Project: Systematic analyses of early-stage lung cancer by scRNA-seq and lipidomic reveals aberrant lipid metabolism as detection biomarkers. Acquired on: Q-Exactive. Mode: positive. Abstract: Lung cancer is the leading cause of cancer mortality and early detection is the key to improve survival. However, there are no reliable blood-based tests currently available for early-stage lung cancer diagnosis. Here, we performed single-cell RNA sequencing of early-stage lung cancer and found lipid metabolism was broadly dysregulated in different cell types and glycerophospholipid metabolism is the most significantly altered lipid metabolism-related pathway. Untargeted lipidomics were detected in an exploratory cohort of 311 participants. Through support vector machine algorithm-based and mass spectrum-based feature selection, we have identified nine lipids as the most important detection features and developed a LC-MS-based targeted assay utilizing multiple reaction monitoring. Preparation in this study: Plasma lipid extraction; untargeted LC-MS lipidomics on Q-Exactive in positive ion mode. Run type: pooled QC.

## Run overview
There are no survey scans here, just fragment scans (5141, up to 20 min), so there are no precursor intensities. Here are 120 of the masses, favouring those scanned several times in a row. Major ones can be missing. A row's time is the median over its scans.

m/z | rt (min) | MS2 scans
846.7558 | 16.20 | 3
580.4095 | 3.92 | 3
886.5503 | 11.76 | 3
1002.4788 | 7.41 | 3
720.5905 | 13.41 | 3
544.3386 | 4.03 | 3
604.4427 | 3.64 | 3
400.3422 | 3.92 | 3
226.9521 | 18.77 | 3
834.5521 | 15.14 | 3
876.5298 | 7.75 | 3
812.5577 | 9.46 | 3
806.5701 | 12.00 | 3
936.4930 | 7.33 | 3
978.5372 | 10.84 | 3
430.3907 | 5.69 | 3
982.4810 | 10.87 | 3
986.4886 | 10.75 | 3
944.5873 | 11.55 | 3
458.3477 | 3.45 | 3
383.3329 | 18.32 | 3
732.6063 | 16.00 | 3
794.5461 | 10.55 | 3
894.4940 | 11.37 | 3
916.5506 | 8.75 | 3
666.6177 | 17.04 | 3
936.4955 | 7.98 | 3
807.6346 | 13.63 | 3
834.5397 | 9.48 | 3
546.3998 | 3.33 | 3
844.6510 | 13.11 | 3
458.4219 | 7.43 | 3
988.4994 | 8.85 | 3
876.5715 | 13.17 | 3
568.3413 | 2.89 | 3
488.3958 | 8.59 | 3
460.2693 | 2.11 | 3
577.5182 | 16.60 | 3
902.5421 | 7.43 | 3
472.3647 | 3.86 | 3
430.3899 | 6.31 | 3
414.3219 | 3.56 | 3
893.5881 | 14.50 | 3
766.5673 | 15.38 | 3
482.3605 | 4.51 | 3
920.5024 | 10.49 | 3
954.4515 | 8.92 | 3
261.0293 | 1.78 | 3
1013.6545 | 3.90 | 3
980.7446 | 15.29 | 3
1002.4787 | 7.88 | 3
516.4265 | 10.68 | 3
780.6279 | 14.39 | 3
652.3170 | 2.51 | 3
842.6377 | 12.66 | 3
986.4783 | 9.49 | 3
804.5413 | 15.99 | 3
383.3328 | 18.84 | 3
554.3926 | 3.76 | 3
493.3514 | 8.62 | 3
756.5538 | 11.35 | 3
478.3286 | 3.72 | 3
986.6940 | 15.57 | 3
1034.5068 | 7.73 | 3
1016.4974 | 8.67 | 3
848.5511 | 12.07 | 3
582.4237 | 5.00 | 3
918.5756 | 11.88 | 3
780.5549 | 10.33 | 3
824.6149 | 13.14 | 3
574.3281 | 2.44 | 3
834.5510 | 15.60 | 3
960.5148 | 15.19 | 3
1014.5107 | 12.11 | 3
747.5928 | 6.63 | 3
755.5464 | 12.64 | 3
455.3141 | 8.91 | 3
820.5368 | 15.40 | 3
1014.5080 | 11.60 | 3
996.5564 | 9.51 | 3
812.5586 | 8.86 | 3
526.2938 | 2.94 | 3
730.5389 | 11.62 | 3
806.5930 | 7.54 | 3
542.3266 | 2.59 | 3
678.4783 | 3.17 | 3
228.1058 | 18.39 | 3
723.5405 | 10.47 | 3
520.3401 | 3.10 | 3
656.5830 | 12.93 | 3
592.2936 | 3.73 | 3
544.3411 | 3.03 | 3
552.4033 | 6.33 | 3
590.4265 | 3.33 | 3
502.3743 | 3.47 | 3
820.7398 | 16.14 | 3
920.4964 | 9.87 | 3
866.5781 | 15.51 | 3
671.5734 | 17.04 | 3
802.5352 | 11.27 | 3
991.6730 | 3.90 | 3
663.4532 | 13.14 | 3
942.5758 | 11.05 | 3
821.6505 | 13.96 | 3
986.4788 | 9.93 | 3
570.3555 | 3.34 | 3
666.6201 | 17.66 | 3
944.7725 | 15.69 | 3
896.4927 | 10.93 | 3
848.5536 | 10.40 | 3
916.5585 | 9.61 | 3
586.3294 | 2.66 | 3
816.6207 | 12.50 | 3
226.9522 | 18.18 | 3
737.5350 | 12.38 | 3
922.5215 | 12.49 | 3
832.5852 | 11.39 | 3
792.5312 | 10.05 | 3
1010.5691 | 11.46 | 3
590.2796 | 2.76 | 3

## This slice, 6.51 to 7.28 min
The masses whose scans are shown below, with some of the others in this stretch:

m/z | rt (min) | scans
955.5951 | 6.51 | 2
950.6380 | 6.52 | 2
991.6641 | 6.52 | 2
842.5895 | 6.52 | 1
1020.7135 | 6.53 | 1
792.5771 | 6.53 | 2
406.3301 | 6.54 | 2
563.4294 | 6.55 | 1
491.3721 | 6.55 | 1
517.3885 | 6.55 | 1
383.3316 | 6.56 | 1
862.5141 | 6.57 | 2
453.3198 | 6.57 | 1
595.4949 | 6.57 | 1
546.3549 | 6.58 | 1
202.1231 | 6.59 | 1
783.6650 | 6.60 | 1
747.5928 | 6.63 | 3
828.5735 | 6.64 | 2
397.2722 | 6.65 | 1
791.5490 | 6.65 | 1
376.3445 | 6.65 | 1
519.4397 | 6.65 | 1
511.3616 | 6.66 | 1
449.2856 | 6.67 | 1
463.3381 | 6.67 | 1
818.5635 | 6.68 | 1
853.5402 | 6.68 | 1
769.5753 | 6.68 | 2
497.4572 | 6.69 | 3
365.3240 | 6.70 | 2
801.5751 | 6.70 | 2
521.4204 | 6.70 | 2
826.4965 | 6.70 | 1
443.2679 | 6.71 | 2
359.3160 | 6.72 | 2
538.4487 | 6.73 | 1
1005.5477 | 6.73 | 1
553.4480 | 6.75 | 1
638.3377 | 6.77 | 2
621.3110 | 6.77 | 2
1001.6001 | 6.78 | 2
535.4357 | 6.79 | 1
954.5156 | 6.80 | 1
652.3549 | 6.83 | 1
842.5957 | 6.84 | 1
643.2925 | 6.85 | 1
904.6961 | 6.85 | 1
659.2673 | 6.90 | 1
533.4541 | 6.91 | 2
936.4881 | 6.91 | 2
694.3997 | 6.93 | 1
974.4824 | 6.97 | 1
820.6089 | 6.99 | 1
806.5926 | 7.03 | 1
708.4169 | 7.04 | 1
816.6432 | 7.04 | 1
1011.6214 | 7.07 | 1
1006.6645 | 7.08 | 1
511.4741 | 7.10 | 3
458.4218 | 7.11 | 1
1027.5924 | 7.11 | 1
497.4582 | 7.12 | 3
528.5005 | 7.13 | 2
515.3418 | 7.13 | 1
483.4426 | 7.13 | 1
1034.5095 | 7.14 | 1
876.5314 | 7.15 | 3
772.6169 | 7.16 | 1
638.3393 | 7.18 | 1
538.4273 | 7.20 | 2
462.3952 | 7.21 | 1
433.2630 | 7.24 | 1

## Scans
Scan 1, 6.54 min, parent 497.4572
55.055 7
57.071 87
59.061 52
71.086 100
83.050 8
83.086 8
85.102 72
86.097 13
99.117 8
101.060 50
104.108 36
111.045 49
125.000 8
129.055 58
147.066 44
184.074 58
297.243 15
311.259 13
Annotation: Small ions: 104.108 C5H14NO+, 99.117 C7H15+, 86.097 C5H12N+, 85.102 C6H13+, 83.086 C6H11+, 71.086 C5H11+, 59.061 C2H7N2+, 57.071 C4H9+, 55.055 C4H7+.

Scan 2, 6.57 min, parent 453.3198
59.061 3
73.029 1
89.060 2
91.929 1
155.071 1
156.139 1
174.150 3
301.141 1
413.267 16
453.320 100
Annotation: Ion formula probably C24H46NaO6+. This scan alone may not settle the call.

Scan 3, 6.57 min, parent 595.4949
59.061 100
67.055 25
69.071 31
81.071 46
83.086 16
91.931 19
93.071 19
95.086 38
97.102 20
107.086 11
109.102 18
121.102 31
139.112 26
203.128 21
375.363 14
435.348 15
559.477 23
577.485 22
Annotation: Ion formula probably C36H67O6+.
Peak formulas, by exact mass: 577.485 C36H65O5+ loss of H2O | 559.477 C36H63O4+ loss of 2 H2O | 435.348 C27H47O4+ loss of C9H20O2 | 375.363 C26H47O+ | 203.128 C10H19O4+ | 139.112 C9H15O+ | 121.102 C9H13+ | 109.102 C8H13+ | 107.086 C8H11+ | 97.102 C7H13+ | 95.086 C7H11+ | 93.071 C7H9+ | 83.086 C6H11+ | 81.071 C6H9+ | 69.071 C5H9+ | 67.055 C5H7+

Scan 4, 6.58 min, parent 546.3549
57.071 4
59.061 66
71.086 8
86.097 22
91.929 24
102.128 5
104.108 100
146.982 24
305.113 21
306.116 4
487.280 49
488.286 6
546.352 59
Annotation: Tentatively the lipid LPC 18:0 (C26H54NO7P, [M+Na]+).
Peak formulas, by exact mass: 546.352 precursor | 487.280 C23H45NaO7P+ loss of C3H9N | 305.113 C11H23NaO6P+ | 146.982 C2H5NaO4P+ | 104.108 C5H14NO+ | 102.128 C6H16N+ | 86.097 C5H12N+ | 71.086 C5H11+ | 57.071 C4H9+

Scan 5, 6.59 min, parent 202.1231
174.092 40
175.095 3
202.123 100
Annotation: Tentatively 6-ethoxy-2,4-dimethylquinoline, CCOc1ccc2nc(C)cc(C)c2c1 (C13H15NO, [M+H]+).
Peak formulas, by exact mass: 202.123 precursor | 174.092 C11H12NO+ loss of C2H4
Structure candidates for C13H15NO [M+H]+, most likely first: 0.66 6-ethoxy-2,4-dimethylquinoline, CCOc1ccc2nc(C)cc(C)c2c1 | 0.34 none of these

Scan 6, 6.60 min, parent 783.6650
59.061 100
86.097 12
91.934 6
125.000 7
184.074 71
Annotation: Small ions: 86.097 C5H12N+, 59.061 C2H7N2+.

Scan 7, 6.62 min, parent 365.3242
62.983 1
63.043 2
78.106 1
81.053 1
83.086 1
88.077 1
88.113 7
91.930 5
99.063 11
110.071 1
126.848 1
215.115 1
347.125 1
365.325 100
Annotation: Small ions: 88.113 C5H14N+, 88.077 C4H10NO+, 83.086 C6H11+.

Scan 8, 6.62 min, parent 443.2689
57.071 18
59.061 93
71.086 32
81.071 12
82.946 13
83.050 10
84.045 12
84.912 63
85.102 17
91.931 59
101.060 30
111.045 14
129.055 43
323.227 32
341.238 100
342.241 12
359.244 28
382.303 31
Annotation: Small ions: 85.102 C6H13+, 84.045 C4H6NO+, 81.071 C6H9+, 71.086 C5H11+, 59.061 C2H7N2+, 57.071 C4H9+.

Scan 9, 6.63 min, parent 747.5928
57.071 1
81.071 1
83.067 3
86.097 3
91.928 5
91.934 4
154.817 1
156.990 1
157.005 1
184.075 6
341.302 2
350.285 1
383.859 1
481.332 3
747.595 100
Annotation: Small ions: 86.097 C5H12N+, 81.071 C6H9+, 57.071 C4H9+.

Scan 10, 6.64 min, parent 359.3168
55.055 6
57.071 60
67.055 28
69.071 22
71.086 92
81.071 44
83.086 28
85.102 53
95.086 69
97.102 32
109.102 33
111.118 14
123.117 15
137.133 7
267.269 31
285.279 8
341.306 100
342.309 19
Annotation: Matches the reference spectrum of MG 18:0: C21H42O4, ion [M+H]+. Belongs to monoacylglycerol.
Peak formulas, by exact mass: 341.306 C21H41O3+ loss of H2O | 285.279 C18H37O2+ loss of C3H6O2 | 267.269 C18H35O+ loss of C3H8O3 | 137.133 C10H17+ | 123.117 C9H15+ | 111.118 C8H15+ | 109.102 C8H13+ | 97.102 C7H13+ | 95.086 C7H11+ | 85.102 C6H13+ | 83.086 C6H11+ | 81.071 C6H9+ | 71.086 C5H11+ | 69.071 C5H9+ | 67.055 C5H7+ | 57.071 C4H9+ | 55.055 C4H7+

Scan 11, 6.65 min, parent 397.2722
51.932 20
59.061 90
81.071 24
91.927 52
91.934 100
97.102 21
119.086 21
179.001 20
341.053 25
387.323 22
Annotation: Appears at about the same time as scan 10, and together they fit one molecule, C21H42O4, as [M+H]+ there and [M+K]+ here. So this ion is probably C21H42KO4+.

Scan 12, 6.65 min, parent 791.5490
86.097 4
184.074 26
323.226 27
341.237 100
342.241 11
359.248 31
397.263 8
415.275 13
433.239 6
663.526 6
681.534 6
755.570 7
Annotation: Ion formula probably C44H81NaO8P+. This ion alone may not settle the call.
Peak formulas, by exact mass: 323.226 C19H31O4+

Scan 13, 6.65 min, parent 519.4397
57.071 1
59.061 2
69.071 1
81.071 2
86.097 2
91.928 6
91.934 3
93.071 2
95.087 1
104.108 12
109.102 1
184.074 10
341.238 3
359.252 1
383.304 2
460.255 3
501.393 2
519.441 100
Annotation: Small ions: 109.102 C8H13+, 104.108 C5H14NO+, 95.087 C7H11+, 93.071 C7H9+, 86.097 C5H12N+, 81.071 C6H9+, 69.071 C5H9+, 59.061 C2H7N2+, 57.071 C4H9+.

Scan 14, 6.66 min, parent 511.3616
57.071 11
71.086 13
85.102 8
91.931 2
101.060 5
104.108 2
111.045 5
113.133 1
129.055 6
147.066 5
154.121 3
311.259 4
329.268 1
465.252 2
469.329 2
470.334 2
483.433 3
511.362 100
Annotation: Small ions: 113.133 C8H17+, 104.108 C5H14NO+, 85.102 C6H13+, 71.086 C5H11+, 57.071 C4H9+.

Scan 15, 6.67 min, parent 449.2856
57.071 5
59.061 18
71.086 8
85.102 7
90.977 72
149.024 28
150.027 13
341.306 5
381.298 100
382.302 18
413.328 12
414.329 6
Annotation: Small ions: 85.102 C6H13+, 71.086 C5H11+, 59.061 C2H7N2+.

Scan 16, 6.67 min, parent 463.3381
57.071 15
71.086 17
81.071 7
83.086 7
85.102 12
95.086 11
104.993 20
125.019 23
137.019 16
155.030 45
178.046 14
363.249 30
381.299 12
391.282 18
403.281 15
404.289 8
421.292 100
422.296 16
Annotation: Precursor loses C3H6 to 421.292. Small ions: 95.086 C7H11+, 85.102 C6H13+, 83.086 C6H11+, 81.071 C6H9+, 71.086 C5H11+, 57.071 C4H9+.

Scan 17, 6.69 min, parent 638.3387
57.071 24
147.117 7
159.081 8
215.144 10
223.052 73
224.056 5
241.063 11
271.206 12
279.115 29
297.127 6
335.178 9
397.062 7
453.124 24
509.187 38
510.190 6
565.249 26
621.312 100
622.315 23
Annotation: Tentatively CC(C)(C)c1ccc(OP2OCC3(CO2)COP(=O)(Oc2ccc(C(C)(C)C)cc2C(C)(C)C)OC3)c(C(C)(C)C)c1 (C33H50O7P2, [M+NH4]+).
Peak formulas, by exact mass: 621.312 C33H51O7P2+ loss of NH3 | 565.249 C29H43O7P2+ loss of C4H11N | 509.187 C25H35O7P2+ loss of C8H19N | 453.124 C21H27O7P2+ loss of C12H27N | 397.062 C17H19O7P2+ | 297.127 C15H22O4P+ | 271.206 C19H27O+ | 241.063 C11H14O4P+ | 215.144 C15H19O+ | 159.081 C11H11O+ | 147.117 C11H15+ | 57.071 C4H9+
Structure candidates for C33H50O7P2 [M+NH4]+, most likely first: 0.55 CC(C)(C)c1ccc(OP2OCC3(CO2)COP(=O)(Oc2ccc(C(C)(C)C)cc2C(C)(C)C)OC3)c(C(C)(C)C)c1 | 0.45 none of these

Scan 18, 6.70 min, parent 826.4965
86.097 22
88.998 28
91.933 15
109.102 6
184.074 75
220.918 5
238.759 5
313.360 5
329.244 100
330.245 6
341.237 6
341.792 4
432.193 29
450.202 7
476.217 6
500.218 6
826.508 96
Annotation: Small ions: 109.102 C8H13+, 86.097 C5H12N+.

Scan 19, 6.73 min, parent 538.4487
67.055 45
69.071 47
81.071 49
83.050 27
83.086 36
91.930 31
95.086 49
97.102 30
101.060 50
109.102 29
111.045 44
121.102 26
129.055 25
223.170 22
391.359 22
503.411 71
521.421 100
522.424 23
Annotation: Ion C32H60NO5+, likely [M+NH4]+ of C32H56O5; structure open. This scan alone may not settle the call.
Peak formulas, by exact mass: 521.421 C32H57O5+ loss of NH3 | 503.411 C32H55O4+ loss of H2O + NH3 | 391.359 C26H47O2+ loss of C6H13NO3 | 223.170 C14H23O2+ | 129.055 C6H9O3+ | 121.102 C9H13+ | 111.045 C6H7O2+ | 109.102 C8H13+ | 101.060 C5H9O2+ | 97.102 C7H13+ | 95.086 C7H11+ | 83.086 C6H11+ | 83.050 C5H7O+ | 81.071 C6H9+ | 69.071 C5H9+ | 67.055 C5H7+

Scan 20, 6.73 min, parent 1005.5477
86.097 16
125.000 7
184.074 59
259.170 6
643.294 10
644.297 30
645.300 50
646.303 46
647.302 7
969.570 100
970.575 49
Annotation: Precursor loses HCl to 969.570. Small ions: 86.097 C5H12N+.

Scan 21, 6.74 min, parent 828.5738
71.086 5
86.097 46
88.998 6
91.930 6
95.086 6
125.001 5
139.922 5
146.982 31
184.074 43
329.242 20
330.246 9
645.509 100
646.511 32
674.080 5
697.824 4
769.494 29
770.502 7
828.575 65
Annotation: Tentatively the lipid PC 35:1;O2 (C43H84NO10P, [M+Na]+).
Peak formulas, by exact mass: 828.575 precursor | 770.502 C39H74NNaO10P+ loss of C4H10 | 146.982 C2H5NaO4P+ | 95.086 C7H11+ | 86.097 C5H12N+ | 71.086 C5H11+

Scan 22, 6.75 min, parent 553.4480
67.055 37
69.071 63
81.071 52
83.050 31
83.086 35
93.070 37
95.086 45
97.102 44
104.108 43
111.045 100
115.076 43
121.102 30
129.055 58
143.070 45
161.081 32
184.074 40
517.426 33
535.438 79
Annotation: Precursor loses H2O to 535.438. Small ions: 104.108 C5H14NO+, 97.102 C7H13+, 95.086 C7H11+, 93.070 C7H9+, 83.086 C6H11+, 81.071 C6H9+, 69.071 C5H9+, 67.055 C5H7+.

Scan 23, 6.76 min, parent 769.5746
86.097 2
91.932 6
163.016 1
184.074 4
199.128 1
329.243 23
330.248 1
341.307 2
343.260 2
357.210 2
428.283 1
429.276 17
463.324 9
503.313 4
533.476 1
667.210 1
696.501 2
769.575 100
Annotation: Ion formula probably C42H83NaO8P+. This ion alone may not settle the call.
Peak formulas, by exact mass: 769.575 precursor | 533.476 C31H66O4P+ | 463.324 C24H48O6P+ | 341.307 C21H41O3+

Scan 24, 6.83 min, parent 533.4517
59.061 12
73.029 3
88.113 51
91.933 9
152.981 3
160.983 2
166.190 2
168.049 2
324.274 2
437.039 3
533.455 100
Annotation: The ion is C32H62NaO4+. This ion alone may not settle the call.

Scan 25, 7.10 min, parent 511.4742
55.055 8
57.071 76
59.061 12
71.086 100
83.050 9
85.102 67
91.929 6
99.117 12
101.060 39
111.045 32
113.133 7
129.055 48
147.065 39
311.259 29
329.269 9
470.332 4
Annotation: The ion is C32H63O4+. Class: Fatty Acyls.
Peak formulas, by exact mass: 329.269 C19H37O4+ loss of C13H26 | 311.259 C19H35O3+ | 147.065 C6H11O4+ | 129.055 C6H9O3+ | 113.133 C8H17+ | 111.045 C6H7O2+ | 101.060 C5H9O2+ | 99.117 C7H15+ | 85.102 C6H13+ | 83.050 C5H7O+ | 71.086 C5H11+ | 57.071 C4H9+ | 55.055 C4H7+

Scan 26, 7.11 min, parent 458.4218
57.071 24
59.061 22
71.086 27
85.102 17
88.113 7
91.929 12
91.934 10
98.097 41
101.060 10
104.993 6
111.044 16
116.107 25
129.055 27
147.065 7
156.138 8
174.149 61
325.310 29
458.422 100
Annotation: The ion is C27H56NO4+. Class: Fatty Acyls.
Peak formulas, by exact mass: 458.422 precursor | 325.310 C21H41O2+ loss of C6H15NO2 | 174.149 C9H20NO2+ | 156.138 C9H18NO+ | 147.065 C6H11O4+ | 129.055 C6H9O3+ | 116.107 C6H14NO+ | 111.044 C6H7O2+ | 101.060 C5H9O2+ | 98.097 C6H12N+ | 88.113 C5H14N+ | 85.102 C6H13+ | 71.086 C5H11+ | 57.071 C4H9+
Structure candidates for C27H55NO4 [M+H]+, most likely first: 0.12 CCCCCCCCCCCCCCCCCC(=O)OC(C)CN(CC(C)O)CC(C)O (in silico) | 0.88 none of these

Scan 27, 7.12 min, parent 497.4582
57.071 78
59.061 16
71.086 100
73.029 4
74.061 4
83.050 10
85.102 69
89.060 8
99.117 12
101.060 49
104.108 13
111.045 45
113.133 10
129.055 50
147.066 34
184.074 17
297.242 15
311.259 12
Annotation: The ion is C31H61O4+. Class: Fatty Acyls.
Peak formulas, by exact mass: 311.259 C19H35O3+ loss of C12H26O | 297.242 C18H33O3+ | 147.066 C6H11O4+ | 129.055 C6H9O3+ | 113.133 C8H17+ | 111.045 C6H7O2+ | 101.060 C5H9O2+ | 99.117 C7H15+ | 85.102 C6H13+ | 83.050 C5H7O+ | 73.029 C3H5O2+ | 71.086 C5H11+ | 57.071 C4H9+

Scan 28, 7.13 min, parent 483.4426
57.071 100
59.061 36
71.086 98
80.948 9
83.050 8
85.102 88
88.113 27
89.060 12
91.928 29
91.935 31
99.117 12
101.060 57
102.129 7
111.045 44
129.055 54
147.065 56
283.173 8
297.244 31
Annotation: Ion C30H59O4+, likely [M+H]+ of C30H58O4; structure open. Class: Fatty Acyls.
Peak formulas, by exact mass: 297.244 C18H33O3+ loss of C12H26O | 147.065 C6H11O4+ | 129.055 C6H9O3+ | 111.045 C6H7O2+ | 101.060 C5H9O2+ | 99.117 C7H15+ | 85.102 C6H13+ | 83.050 C5H7O+ | 71.086 C5H11+ | 57.071 C4H9+
Structure candidates for C30H58O4 [M+H]+, most likely first: 0.24 bis(10-methylundecyl) hexanedioate, CC(C)CCCCCCCCCOC(=O)CCCCC(=O)OCCCCCCCCCC(C)C | 0.09 didodecyl hexanedioate, CCCCCCCCCCCCOC(=O)CCCCC(=O)OCCCCCCCCCCCC | 0.05 bis(2-ethyldecyl) hexanedioate, CCCCCCCCC(CC)COC(=O)CCCCC(=O)OCC(CC)CCCCCCCC | 0.04 bis(2-butyloctyl) hexanedioate, CCCCCCC(CCCC)COC(=O)CCCCC(=O)OCC(CCCC)CCCCCC | 0.58 none of these

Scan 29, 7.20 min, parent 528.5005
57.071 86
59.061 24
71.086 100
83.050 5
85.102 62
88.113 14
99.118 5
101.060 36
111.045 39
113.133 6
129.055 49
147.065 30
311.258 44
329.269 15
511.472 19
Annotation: Ion C32H66NO4+, likely [M+NH4]+ of C32H62O4; structure open. Class: Fatty Acyls.
Peak formulas, by exact mass: 511.472 C32H63O4+ loss of NH3 | 329.269 C19H37O4+ loss of C13H29N | 147.065 C6H11O4+ | 129.055 C6H9O3+ | 113.133 C8H17+ | 111.045 C6H7O2+ | 101.060 C5H9O2+ | 99.118 C7H15+ | 85.102 C6H13+ | 83.050 C5H7O+ | 71.086 C5H11+ | 57.071 C4H9+
Structure candidates for C32H62O4 [M+NH4]+, most likely first: 0.23 bis(11-methyldodecyl) hexanedioate, CC(C)CCCCCCCCCCOC(=O)CCCCC(=O)OCCCCCCCCCCC(C)C | 0.06 ditridecyl hexanedioate, CCCCCCCCCCCCCOC(=O)CCCCC(=O)OCCCCCCCCCCCCC | 0.05 bis(3-butylnonyl) hexanedioate, CCCCCCC(CCCC)CCOC(=O)CCCCC(=O)OCCC(CCCC)CCCCCC | 0.66 none of these

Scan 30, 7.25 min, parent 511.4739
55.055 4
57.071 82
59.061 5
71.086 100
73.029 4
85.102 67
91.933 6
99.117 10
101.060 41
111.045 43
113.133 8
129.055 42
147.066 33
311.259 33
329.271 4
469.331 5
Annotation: The ion is C32H63O4+. Class: Fatty Acyls.
Peak formulas, by exact mass: 329.271 C19H37O4+ loss of C13H26 | 311.259 C19H35O3+ | 147.066 C6H11O4+ | 129.055 C6H9O3+ | 113.133 C8H17+ | 111.045 C6H7O2+ | 101.060 C5H9O2+ | 99.117 C7H15+ | 85.102 C6H13+ | 73.029 C3H5O2+ | 71.086 C5H11+ | 57.071 C4H9+ | 55.055 C4H7+

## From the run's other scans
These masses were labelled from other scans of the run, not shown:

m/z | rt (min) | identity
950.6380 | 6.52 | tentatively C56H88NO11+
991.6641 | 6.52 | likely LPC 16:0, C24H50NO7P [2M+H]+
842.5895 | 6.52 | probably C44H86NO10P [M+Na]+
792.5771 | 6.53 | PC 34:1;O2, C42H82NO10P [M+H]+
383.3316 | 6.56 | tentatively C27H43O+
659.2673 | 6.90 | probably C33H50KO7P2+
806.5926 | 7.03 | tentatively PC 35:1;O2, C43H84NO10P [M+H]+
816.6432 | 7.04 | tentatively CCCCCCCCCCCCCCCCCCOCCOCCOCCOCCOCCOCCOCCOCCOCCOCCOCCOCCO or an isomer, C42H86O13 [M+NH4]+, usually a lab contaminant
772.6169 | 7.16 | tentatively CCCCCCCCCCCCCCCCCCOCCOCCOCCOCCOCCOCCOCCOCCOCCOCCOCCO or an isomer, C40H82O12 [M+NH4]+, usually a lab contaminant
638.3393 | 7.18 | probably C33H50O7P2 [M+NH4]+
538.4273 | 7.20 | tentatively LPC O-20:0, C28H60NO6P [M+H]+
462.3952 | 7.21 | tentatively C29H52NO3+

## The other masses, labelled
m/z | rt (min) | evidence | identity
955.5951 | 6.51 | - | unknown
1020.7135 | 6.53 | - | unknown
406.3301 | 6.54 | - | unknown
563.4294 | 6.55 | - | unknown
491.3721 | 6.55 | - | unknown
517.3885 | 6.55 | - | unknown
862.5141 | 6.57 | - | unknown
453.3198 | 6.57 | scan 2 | tentatively C24H46NaO6+
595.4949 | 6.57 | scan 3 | tentatively C36H67O6+
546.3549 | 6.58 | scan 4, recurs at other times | tentatively LPC 18:0, C26H54NO7P [M+Na]+ (perhaps background, or a peak's tail)
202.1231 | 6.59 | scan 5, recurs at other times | tentatively 6-ethoxy-2,4-dimethylquinoline, C13H15NO [M+H]+ (perhaps background, or a peak's tail)
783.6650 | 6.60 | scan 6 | unknown
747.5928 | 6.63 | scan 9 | unknown
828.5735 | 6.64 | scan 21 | tentatively PC 35:1;O2, C43H84NO10P [M+Na]+
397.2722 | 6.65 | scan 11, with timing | probably [M+K]+ of the molecule that gives 359.3160 (putatively MG 18:0)
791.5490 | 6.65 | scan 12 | tentatively C44H81NaO8P+
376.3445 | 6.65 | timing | probably [M+NH4]+ of the molecule that gives 359.3160 (putatively MG 18:0)
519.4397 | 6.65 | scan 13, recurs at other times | unknown (perhaps background, or a peak's tail)
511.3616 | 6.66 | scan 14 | unknown
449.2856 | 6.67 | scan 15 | unknown
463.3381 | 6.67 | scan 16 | unknown
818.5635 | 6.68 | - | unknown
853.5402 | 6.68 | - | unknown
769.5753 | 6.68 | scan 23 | tentatively C42H83NaO8P+
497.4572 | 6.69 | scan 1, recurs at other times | unknown (perhaps background, or a peak's tail)
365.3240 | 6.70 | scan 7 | unknown
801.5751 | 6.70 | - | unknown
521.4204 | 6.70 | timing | probably [M+H]+ of the molecule that gives 538.4487 (C32H56O5)
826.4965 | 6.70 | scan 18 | unknown
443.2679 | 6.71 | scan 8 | unknown
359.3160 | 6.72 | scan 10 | putatively MG 18:0, C21H42O4 [M+H]+
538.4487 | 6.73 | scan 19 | probably C32H56O5 [M+NH4]+
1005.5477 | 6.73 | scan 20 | unknown
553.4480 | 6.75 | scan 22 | unknown
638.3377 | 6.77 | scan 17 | tentatively CC(C)(C)c1ccc(OP2OCC3(CO2)COP(=O)(Oc2ccc(C(C)(C)C)cc2C(C)(C)C)OC3)c(C(C)(C)C)c1, C33H50O7P2 [M+NH4]+, usually a lab contaminant
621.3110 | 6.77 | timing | probably [M+H]+ of the molecule that gives 638.3377 (C33H50O7P2), usually a lab contaminant
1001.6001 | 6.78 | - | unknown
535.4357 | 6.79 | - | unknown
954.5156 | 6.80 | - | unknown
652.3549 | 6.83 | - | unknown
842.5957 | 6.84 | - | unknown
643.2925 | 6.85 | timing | probably [M+Na]+ of the molecule that gives 638.3377 (C33H50O7P2), usually a lab contaminant
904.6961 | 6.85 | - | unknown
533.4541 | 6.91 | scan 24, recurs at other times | probably C32H62NaO4+ (perhaps background, or a peak's tail)
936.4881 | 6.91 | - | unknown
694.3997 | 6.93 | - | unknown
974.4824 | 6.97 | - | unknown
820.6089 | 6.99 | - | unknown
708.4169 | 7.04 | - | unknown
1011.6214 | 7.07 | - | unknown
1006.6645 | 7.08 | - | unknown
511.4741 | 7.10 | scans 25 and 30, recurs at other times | C32H63O4+ (perhaps background, or a peak's tail)
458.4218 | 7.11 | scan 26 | C27H56NO4+
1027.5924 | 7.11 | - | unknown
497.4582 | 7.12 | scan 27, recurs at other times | C31H61O4+ (perhaps background, or a peak's tail)
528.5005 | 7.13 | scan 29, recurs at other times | probably C32H62O4 [M+NH4]+ (perhaps background, or a peak's tail)
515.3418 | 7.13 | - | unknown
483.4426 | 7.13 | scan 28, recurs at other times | probably C30H58O4 [M+H]+ (perhaps background, or a peak's tail)
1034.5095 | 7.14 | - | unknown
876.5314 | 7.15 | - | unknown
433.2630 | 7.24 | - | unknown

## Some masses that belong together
- At 6.72 min, 3 masses probably come from one molecule, putatively MG 18:0 (C21H42O4): 359.3160 [M+H]+, 376.3445 [M+NH4]+ and 397.2722 [M+K]+.
- At 6.73 min, 2 masses probably come from one molecule, C32H56O5: 538.4487 [M+NH4]+ and 521.4204 [M+H]+.
- At 6.77 min, 3 masses probably come from one molecule, tentatively CC(C)(C)c1ccc(OP2OCC3(CO2)COP(=O)(Oc2ccc(C(C)(C)C)cc2C(C)(C)C)OC3)c(C(C)(C)C)c1 (C33H50O7P2), usually a lab contaminant: 638.3377 [M+NH4]+, 621.3110 [M+H]+ and 643.2925 [M+Na]+.